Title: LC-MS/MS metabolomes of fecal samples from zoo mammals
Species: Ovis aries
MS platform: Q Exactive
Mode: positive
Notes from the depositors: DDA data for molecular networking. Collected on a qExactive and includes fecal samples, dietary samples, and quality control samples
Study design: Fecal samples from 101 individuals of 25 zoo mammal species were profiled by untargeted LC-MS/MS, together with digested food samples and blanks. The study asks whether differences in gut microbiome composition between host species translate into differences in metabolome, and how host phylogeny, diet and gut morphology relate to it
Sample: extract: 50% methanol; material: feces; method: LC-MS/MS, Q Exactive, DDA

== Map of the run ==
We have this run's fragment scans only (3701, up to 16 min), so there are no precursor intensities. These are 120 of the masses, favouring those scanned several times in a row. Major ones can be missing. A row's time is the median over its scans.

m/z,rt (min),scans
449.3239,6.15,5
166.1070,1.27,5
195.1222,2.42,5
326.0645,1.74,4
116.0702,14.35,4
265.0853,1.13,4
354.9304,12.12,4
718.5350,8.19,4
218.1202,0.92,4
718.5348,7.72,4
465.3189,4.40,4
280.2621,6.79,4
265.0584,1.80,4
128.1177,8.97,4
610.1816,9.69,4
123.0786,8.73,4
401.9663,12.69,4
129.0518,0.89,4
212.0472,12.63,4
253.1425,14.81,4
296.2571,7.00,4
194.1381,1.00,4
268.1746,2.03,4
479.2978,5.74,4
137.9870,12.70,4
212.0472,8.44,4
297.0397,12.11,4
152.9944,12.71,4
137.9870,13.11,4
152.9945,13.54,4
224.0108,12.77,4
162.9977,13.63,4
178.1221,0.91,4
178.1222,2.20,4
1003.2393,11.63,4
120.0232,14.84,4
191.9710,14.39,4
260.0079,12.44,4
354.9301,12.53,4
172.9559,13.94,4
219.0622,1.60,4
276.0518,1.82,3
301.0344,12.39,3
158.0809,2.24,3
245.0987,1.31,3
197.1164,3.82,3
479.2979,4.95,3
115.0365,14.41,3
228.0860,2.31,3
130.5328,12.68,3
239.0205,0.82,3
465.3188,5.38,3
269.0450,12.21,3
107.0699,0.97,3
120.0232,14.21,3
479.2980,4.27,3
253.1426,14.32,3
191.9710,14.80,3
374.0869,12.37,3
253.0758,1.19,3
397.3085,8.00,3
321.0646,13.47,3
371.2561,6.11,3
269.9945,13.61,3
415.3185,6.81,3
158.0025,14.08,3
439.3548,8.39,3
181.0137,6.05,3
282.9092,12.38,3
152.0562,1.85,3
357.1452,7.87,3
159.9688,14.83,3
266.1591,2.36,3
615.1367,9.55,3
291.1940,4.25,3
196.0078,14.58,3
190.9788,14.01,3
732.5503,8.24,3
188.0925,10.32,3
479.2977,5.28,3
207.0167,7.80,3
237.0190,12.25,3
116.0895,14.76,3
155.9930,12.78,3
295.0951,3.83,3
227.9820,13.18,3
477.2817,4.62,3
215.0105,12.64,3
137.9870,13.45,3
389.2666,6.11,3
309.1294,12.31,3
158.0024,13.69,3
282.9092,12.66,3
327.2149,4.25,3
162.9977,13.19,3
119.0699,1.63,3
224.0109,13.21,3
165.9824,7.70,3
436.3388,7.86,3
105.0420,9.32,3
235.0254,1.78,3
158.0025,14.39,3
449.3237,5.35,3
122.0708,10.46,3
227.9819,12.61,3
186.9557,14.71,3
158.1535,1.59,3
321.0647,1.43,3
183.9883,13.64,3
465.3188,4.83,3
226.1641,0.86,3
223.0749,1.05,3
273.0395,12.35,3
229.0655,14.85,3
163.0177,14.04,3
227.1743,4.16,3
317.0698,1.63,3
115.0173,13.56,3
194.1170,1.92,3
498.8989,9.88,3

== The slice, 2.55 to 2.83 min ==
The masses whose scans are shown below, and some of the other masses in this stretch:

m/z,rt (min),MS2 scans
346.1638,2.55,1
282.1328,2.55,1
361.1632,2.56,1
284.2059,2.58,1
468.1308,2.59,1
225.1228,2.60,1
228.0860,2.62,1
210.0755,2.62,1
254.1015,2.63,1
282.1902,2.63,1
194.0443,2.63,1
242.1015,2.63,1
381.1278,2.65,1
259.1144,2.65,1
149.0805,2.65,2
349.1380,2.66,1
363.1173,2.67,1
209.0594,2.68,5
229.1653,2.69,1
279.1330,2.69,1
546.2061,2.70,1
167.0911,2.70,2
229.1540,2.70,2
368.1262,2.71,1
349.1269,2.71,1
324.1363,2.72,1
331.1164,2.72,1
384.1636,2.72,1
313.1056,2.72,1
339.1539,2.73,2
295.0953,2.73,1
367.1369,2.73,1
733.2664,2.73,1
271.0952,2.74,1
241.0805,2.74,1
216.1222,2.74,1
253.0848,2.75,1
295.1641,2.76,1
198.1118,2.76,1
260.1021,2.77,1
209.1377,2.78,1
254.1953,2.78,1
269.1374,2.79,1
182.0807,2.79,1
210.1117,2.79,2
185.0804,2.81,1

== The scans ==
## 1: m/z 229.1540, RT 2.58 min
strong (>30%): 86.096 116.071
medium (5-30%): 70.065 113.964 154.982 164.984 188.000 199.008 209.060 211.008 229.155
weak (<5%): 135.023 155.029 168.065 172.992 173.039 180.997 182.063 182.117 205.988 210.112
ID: Likely formula C11H20N2O3 ([M+H]+, ion C11H21N2O3+).
Fragment ions: 70.065 C4H8N+; 86.096 C5H12N+; 116.071 C5H10NO2+; 229.155 C11H21N2O3+ precursor
Possible structures for C11H20N2O3 [M+H]+ (probability): 0.18 Leucylproline, CC(C)CC(N)C(=O)N1CCCC1C(=O)O; 0.12 H-Ile-Pro-OH, CCC(C)C(N)C(=O)N1CCCC1C(=O)O; 0.70 none of these

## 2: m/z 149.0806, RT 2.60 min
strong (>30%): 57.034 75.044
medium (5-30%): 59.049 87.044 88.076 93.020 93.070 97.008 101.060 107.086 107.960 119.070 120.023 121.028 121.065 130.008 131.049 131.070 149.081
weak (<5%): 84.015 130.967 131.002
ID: Ion formula C6H13O4+; adduct and structure open.
Fragment ions: 57.034 C3H5O+; 59.049 C3H7O+; 75.044 C3H7O2+; 87.044 C4H7O2+; 101.060 C5H9O2+; 119.070 C5H11O3+; 131.070 C6H11O3+; 149.081 C6H13O4+ precursor

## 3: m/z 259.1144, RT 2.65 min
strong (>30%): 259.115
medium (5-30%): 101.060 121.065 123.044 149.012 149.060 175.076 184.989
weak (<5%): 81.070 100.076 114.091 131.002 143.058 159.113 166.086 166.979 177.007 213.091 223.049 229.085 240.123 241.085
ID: Tentative composition C10H20NaO6+. This ion alone may not settle the call.

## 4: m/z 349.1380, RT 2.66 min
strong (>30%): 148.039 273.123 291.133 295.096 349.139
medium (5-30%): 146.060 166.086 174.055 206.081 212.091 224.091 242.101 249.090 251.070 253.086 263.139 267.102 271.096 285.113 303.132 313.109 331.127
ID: Tentative composition C17H21N2O6+.
Fragment ions: 146.060 C9H8NO+; 148.039 C8H6NO2+; 166.086 C9H12NO2+; 174.055 C10H8NO2+; 206.081 C11H12NO3+; 212.091 C10H14NO4+; 224.091 C11H14NO4+; 251.070 C16H11O3+; 253.086 C16H13O3+; 263.139 C14H19N2O3+; 271.096 C16H15O4+; 273.123 C15H17N2O3+; 291.133 C15H19N2O4+; 349.139 C17H21N2O6+ precursor

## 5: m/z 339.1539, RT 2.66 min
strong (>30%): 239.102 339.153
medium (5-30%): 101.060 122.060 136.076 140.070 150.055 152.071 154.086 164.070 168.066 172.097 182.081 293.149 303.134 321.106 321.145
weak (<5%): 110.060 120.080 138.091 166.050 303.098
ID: Ion formula C16H23N2O6+; adduct and structure open.
Fragment ions: 101.060 C5H9O2+; 110.060 C6H8NO+; 120.080 C8H10N+; 122.060 C7H8NO+; 136.076 C8H10NO+; 140.070 C7H10NO2+; 150.055 C8H8NO2+; 152.071 C8H10NO2+; 154.086 C8H12NO2+; 164.070 C9H10NO2+; 166.050 C8H8NO3+; 168.066 C8H10NO3+; 172.097 C8H14NO3+; 182.081 C9H12NO3+; 239.102 C11H15N2O4+; 293.149 C15H21N2O4+; 303.134 C16H19N2O4+; 321.145 C16H21N2O5+; 339.153 C16H23N2O6+ precursor

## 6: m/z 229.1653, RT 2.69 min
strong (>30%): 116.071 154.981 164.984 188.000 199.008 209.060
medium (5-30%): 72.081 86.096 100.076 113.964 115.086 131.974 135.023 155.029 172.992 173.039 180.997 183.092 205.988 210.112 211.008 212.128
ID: Tentative composition C10H21N4O2+. This spectrum alone may not be enough to confirm it. Much of the strong signal is not assigned to this ion.

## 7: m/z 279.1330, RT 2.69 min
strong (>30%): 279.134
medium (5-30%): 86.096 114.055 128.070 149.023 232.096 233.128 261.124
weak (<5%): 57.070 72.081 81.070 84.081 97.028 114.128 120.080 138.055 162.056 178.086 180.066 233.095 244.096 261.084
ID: Likely formula C14H18N2O4 ([M+H]+, ion C14H19N2O4+).
Fragment ions: 57.070 C4H9+; 72.081 C4H10N+; 81.070 C6H9+; 84.081 C5H10N+; 86.096 C5H12N+; 97.028 C5H5O2+; 114.055 C5H8NO2+; 120.080 C8H10N+; 128.070 C6H10NO2+; 138.055 C7H8NO2+; 149.023 C8H5O3+; 178.086 C10H12NO2+; 180.066 C9H10NO3+; 232.096 C13H14NO3+; 233.128 C13H17N2O2+; 244.096 C14H14NO3+; 261.124 C14H17N2O3+; 279.134 C14H19N2O4+ precursor

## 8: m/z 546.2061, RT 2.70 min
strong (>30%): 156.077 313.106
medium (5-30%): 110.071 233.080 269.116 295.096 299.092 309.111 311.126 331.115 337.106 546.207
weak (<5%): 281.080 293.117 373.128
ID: Low-mass fragments fit 156.077 C6H10N3O2+, 110.071 C5H8N3+. Often a marker: 110.071 (histidine immonium); isomers are possible. Formula candidates: C26H32N3O10+ 0.47.

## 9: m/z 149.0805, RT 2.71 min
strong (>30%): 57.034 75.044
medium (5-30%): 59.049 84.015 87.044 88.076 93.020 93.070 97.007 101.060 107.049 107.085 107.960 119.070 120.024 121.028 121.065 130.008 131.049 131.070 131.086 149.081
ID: Ion formula C6H13O4+; adduct and structure open.
Fragment ions: 57.034 C3H5O+; 59.049 C3H7O+; 75.044 C3H7O2+; 87.044 C4H7O2+; 101.060 C5H9O2+; 119.070 C5H11O3+; 131.070 C6H11O3+; 149.081 C6H13O4+ precursor

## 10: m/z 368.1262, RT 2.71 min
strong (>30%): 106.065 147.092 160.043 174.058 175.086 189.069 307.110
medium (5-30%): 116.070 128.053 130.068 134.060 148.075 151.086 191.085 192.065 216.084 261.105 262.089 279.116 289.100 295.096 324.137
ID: [M+H]+ of C16H21N3O5S; a weak lead is CC1(C)SC(C(NC(=O)C(N)c2ccccc2)C(=O)O)NC1C(=O)O or something close to it. Likely class: Carboxylic acids and derivatives.
Fragment ions: 106.065 C7H8N+; 116.070 C5H10NO2+; 128.053 C6H10NS+; 130.068 C6H12NS+; 134.060 C8H8NO+; 147.092 C9H11N2+; 148.075 C9H10NO+; 151.086 C8H11N2O+; 160.043 C6H10NO2S+; 174.058 C7H12NO2S+; 175.086 C10H11N2O+; 192.065 C10H10NO3+; 216.084 C13H14NS+; 261.105 C14H17N2OS+; 262.089 C14H16NO2S+; 279.116 C14H19N2O2S+; 289.100 C15H17N2O2S+; 307.110 C15H19N2O3S+; 324.137 C15H22N3O3S+

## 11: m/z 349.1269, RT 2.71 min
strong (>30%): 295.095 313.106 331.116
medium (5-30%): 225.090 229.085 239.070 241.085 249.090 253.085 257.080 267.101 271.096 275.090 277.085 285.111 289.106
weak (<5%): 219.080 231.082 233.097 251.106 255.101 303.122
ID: Ion formula C18H21O7+; adduct and structure open.
Fragment ions: 219.080 C16H11O+; 225.090 C15H13O2+; 229.085 C14H13O3+; 239.070 C15H11O3+; 241.085 C15H13O3+; 249.090 C17H13O2+; 251.106 C17H15O2+; 253.085 C16H13O3+; 255.101 C16H15O3+; 257.080 C15H13O4+; 267.101 C17H15O3+; 271.096 C16H15O4+; 275.090 C15H15O5+; 277.085 C18H13O3+; 285.111 C17H17O4+; 289.106 C16H17O5+; 295.095 C18H15O4+; 313.106 C18H17O5+; 331.116 C18H19O6+

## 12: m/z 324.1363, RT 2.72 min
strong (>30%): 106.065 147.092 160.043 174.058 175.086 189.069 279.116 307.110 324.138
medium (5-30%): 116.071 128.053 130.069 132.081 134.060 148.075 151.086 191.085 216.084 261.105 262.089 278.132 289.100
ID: Likely CC1(C)SC(CNC(=O)C(N)c2ccccc2)NC1C(=O)O (C15H21N3O3S, [M+H]+). Likely class: Carboxylic acids and derivatives.
Fragment ions: 106.065 C7H8N+ (*C(N)c1ccccc1); 116.071 C5H10NO2+; 128.053 C6H10NS+; 130.069 C6H12NS+; 132.081 C9H10N+; 134.060 C8H8NO+ (*C(=O)C(N)c1ccccc1); 147.092 C9H11N2+; 148.075 C9H10NO+; 151.086 C8H11N2O+ (*NC(=O)C(N)c1ccccc1); 160.043 C6H10NO2S+ (*C1NC(C(=O)O)C(C)(C)S1); 174.058 C7H12NO2S+ (*CC1NC(C(=O)O)C(C)(C)S1); 175.086 C10H11N2O+; 189.069 C7H13N2O2S+ (*NCC1NC(C(=O)O)C(C)(C)S1); 191.085 C7H15N2O2S+ (*NCC1NC(C(=O)O)C(C)(C)S1); 216.084 C13H14NS+; 261.105 C14H17N2OS+; 262.089 C14H16NO2S+; 278.132 C14H20N3OS+; 279.116 C14H19N2O2S+; 289.100 C15H17N2O2S+; 307.110 C15H19N2O3S+; 324.138 C15H22N3O3S+ precursor
Possible structures for C15H21N3O3S [M+H]+ (probability): 0.71 CC1(C)SC(CNC(=O)C(N)c2ccccc2)NC1C(=O)O; 0.29 none of these

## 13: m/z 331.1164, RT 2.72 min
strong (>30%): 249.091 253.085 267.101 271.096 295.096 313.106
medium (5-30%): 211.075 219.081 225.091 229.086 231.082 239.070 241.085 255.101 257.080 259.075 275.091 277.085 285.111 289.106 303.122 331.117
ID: Ion formula C18H19O6+; adduct and structure open.
Fragment ions: 211.075 C14H11O2+; 219.081 C16H11O+; 225.091 C15H13O2+; 229.086 C14H13O3+; 239.070 C15H11O3+; 241.085 C15H13O3+; 249.091 C17H13O2+; 253.085 C16H13O3+; 255.101 C16H15O3+; 257.080 C15H13O4+; 259.075 C18H11O2+; 267.101 C17H15O3+; 271.096 C16H15O4+; 275.091 C15H15O5+; 277.085 C18H13O3+; 285.111 C17H17O4+; 289.106 C16H17O5+; 295.096 C18H15O4+; 303.122 C17H19O5+; 313.106 C18H17O5+; 331.117 C18H19O6+ precursor

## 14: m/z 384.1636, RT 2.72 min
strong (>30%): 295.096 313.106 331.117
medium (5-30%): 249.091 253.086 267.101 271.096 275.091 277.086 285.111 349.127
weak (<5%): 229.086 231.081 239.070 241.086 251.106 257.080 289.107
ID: Likely formula C18H22O8 ([M+NH4]+, ion C18H26NO8+).
Fragment ions: 249.091 C17H13O2+; 253.086 C16H13O3+; 257.080 C15H13O4+; 267.101 C17H15O3+; 271.096 C16H15O4+; 275.091 C15H15O5+; 285.111 C17H17O4+; 295.096 C18H15O4+; 313.106 C18H17O5+; 331.117 C18H19O6+; 349.127 C18H21O7+
Possible structures for C18H22O8 [M+NH4]+ (probability): 0.07 3-[2,3,4-tris(2-carboxyethyl)phenyl]propanoic acid, O=C(O)CCc1ccc(CCC(=O)O)c(CCC(=O)O)c1CCC(=O)O; 0.04 OCc1c(-c2c(CO)c(CO)c(CO)c(CO)c2CO)ccc(O)c1O; 0.89 none of these

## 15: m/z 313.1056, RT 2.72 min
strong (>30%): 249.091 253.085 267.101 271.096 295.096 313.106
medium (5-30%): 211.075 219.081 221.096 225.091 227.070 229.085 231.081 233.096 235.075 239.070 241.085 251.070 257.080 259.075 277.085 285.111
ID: Ion formula C18H17O5+; adduct and structure open.
Fragment ions: 211.075 C14H11O2+; 219.081 C16H11O+; 221.096 C16H13O+; 225.091 C15H13O2+; 227.070 C14H11O3+; 229.085 C14H13O3+; 231.081 C17H11O+; 233.096 C17H13O+; 235.075 C16H11O2+; 239.070 C15H11O3+; 241.085 C15H13O3+; 249.091 C17H13O2+; 251.070 C16H11O3+; 253.085 C16H13O3+; 257.080 C15H13O4+; 259.075 C18H11O2+; 267.101 C17H15O3+; 271.096 C16H15O4+; 277.085 C18H13O3+; 285.111 C17H17O4+; 295.096 C18H15O4+; 313.106 C18H17O5+ precursor

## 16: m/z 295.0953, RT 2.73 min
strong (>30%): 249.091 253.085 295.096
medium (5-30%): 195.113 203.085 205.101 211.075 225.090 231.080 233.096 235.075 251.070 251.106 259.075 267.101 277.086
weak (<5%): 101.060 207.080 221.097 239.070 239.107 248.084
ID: Ion formula C18H15O4+; adduct and structure open.
Fragment ions: 203.085 C16H11+; 205.101 C16H13+; 207.080 C15H11O+; 211.075 C14H11O2+; 221.097 C16H13O+; 225.090 C15H13O2+; 231.080 C17H11O+; 233.096 C17H13O+; 235.075 C16H11O2+; 239.070 C15H11O3+; 249.091 C17H13O2+; 251.070 C16H11O3+; 251.106 C17H15O2+; 253.085 C16H13O3+; 259.075 C18H11O2+; 267.101 C17H15O3+; 277.086 C18H13O3+; 295.096 C18H15O4+ precursor

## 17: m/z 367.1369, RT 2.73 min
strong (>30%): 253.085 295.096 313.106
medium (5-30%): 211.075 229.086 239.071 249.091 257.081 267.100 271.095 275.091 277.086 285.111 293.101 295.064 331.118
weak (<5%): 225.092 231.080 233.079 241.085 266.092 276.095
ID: Appears at about the same time as scan 14, and the two masses fit one molecule, C18H22O8, as [M+NH4]+ there and [M+H]+ here. That would make the ion C18H23O8+.
Fragment ions: 225.092 C15H13O2+; 229.086 C14H13O3+; 239.071 C15H11O3+; 241.085 C15H13O3+; 249.091 C17H13O2+; 253.085 C16H13O3+; 257.081 C15H13O4+; 267.100 C17H15O3+; 275.091 C15H15O5+; 277.086 C18H13O3+; 285.111 C17H17O4+; 293.101 C15H17O6+; 295.096 C18H15O4+; 313.106 C18H17O5+; 331.118 C18H19O6+
Possible structures for C18H22O8 [M+H]+ (probability): 0.06 3-[2,3,4-tris(2-carboxyethyl)phenyl]propanoic acid, O=C(O)CCc1ccc(CCC(=O)O)c(CCC(=O)O)c1CCC(=O)O; 0.04 OCc1c(-c2c(CO)c(CO)c(CO)c(CO)c2CO)ccc(O)c1O; 0.90 none of these

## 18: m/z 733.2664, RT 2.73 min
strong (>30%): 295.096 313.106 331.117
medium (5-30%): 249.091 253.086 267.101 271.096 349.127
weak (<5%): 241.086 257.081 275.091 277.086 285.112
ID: Elutes with scan 14, and the two masses fit one molecule, C18H22O8, as [M+NH4]+ there and [2M+H]+ here. The ion is then C36H45O16+.
Fragment ions: 249.091 C17H13O2+; 253.086 C16H13O3+; 267.101 C17H15O3+; 271.096 C16H15O4+; 275.091 C15H15O5+; 295.096 C18H15O4+; 313.106 C18H17O5+; 331.117 C18H19O6+; 349.127 C18H21O7+
Possible structures for C18H22O8 [2M+H]+ (probability): 0.07 2-[[4-(2,4-dicarboxybutyl)phenyl]methyl]pentanedioic acid, O=C(O)CCC(Cc1ccc(CC(CCC(=O)O)C(=O)O)cc1)C(=O)O; 0.06 COc1cc(O)c2c(c1)C1=CC(O)(CC(O)CO)C(O)CC1(C)OC2=O (in silico); 0.03 3-[2,3,4-tris(2-carboxyethyl)phenyl]propanoic acid, O=C(O)CCc1ccc(CCC(=O)O)c(CCC(=O)O)c1CCC(=O)O; 0.84 none of these

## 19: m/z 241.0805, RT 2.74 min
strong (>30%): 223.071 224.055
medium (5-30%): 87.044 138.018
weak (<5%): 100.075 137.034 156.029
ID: Likely formula C10H12N2O5 ([M+H]+, ion C10H13N2O5+).
Fragment ions: 87.044 C4H7O2+; 138.018 C6H4NO3+; 223.071 C10H11N2O4+; 224.055 C10H10NO5+

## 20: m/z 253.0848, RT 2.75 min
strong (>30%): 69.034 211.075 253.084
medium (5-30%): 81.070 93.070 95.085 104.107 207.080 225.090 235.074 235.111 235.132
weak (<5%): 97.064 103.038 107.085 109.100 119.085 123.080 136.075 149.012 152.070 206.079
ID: Neutral losses: H2O to 235.074, CO to 225.090, C2H2O to 211.075, CH2O2 to 207.080. Low-mass fragments fit 123.080 C8H11O+, 119.085 C9H11+, 107.085 C8H11+, 104.107 C5H14NO+, 103.038 C4H7O3+, 97.064 C6H9O+, 95.085 C7H11+, 93.070 C7H9+, 81.070 C6H9+, 69.034 C4H5O+. Often a marker: 104.107 (choline); isomers are possible. Formula candidates: C8H17N2O5S+ 0.15.

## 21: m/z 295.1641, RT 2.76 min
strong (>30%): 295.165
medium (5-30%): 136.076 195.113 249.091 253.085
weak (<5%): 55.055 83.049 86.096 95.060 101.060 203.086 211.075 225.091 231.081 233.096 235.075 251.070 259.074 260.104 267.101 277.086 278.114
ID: Ion formula C15H23N2O4+; adduct and structure open. This scan alone may not settle the call.
Fragment ions: 55.055 C4H7+; 83.049 C5H7O+; 86.096 C5H12N+; 95.060 C5H7N2+; 101.060 C5H9O2+; 136.076 C8H10NO+; 195.113 C10H15N2O2+; 295.165 C15H23N2O4+ precursor

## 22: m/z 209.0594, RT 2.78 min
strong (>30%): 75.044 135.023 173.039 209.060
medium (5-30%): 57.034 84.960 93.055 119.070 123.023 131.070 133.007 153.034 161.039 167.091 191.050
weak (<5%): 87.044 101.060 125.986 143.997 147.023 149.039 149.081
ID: Tentative composition C14H9O2+.

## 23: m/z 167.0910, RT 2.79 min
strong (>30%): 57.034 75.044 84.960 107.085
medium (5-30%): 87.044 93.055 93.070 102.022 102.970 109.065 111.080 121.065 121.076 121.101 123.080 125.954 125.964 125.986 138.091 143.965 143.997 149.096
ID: Likely formula C6H14O5 ([M+H]+, ion C6H15O5+). Much of the strong signal is not assigned to this ion.

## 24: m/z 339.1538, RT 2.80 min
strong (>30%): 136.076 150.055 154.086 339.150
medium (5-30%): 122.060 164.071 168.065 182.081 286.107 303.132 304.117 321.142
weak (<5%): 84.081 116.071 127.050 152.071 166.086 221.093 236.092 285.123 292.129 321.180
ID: Ion formula C16H23N2O6+; adduct and structure open.
Fragment ions: 122.060 C7H8NO+; 136.076 C8H10NO+; 150.055 C8H8NO2+; 154.086 C8H12NO2+; 164.071 C9H10NO2+; 168.065 C8H10NO3+; 182.081 C9H12NO3+; 236.092 C12H14NO4+; 285.123 C16H17N2O3+; 286.107 C16H16NO4+; 304.117 C16H18NO5+

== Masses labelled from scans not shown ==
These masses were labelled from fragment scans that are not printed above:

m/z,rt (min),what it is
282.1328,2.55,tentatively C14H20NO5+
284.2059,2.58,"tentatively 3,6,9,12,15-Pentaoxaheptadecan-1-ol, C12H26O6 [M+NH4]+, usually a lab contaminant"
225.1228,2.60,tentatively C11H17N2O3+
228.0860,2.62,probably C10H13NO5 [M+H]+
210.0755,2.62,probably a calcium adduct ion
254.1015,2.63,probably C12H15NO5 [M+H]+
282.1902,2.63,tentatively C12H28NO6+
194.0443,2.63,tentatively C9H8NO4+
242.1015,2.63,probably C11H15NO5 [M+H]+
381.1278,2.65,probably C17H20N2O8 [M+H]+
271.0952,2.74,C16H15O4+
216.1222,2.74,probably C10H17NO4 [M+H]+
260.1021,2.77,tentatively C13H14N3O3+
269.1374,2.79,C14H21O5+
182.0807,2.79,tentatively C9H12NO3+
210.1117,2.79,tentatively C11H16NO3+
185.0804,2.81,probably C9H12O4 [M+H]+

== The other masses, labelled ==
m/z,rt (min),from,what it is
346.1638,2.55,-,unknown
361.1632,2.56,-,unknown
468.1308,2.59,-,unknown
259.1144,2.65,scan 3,tentatively C10H20NaO6+
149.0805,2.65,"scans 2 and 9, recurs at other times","C6H13O4+ (perhaps background, or a peak's tail)"
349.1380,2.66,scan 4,tentatively C17H21N2O6+
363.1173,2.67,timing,probably [M+H-H2O]+ of the molecule that gives 381.1278 (C17H20N2O8)
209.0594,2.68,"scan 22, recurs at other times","tentatively C14H9O2+ (perhaps background, or a peak's tail)"
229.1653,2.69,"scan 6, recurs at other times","tentatively C10H21N4O2+ (the spectrum may be mixed) (perhaps background, or a peak's tail)"
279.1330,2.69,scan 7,probably C14H18N2O4 [M+H]+
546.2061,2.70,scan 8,unknown
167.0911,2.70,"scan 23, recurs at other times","probably C6H14O5 [M+H]+ (the spectrum may be mixed) (perhaps background, or a peak's tail)"
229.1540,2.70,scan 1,probably C11H20N2O3 [M+H]+
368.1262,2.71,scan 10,"tentatively CC1(C)SC(C(NC(=O)C(N)c2ccccc2)C(=O)O)NC1C(=O)O or an isomer, C16H21N3O5S [M+H]+"
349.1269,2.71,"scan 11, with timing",probably [M+H-H2O]+ of the molecule that gives 367.1369 (C18H22O8)
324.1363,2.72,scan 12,"likely CC1(C)SC(CNC(=O)C(N)c2ccccc2)NC1C(=O)O, C15H21N3O3S [M+H]+"
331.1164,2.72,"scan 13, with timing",probably [M+H-2H2O]+ of the molecule that gives 367.1369 (C18H22O8)
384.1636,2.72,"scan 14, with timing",probably [M+NH4]+ of the molecule that gives 367.1369 (C18H22O8)
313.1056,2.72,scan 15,C18H17O5+
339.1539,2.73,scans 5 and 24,C16H23N2O6+
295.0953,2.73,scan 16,C18H15O4+
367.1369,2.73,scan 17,probably C18H22O8 [M+H]+
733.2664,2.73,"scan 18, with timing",probably [2M+H]+ of the molecule that gives 367.1369 (C18H22O8)
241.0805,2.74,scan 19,probably C10H12N2O5 [M+H]+
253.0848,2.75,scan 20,unknown
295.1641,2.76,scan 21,probably C15H23N2O4+
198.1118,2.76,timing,probably [M+H-H2O]+ of the molecule that gives 216.1222 (C10H17NO4)
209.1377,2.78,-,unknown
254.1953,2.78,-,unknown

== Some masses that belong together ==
- At 2.65 min, 2 masses probably come from one molecule, C17H20N2O8: 381.1278 [M+H]+ and 363.1173 [M+H-H2O]+.
- At 2.73 min, 5 masses probably come from one molecule, C18H22O8: 367.1369 [M+H]+, 384.1636 [M+NH4]+, 349.1269 [M+H-H2O]+, 331.1164 [M+H-2H2O]+ and 733.2664 [2M+H]+.
- At 2.74 min, 2 masses probably come from one molecule, C10H17NO4: 216.1222 [M+H]+ and 198.1118 [M+H-H2O]+.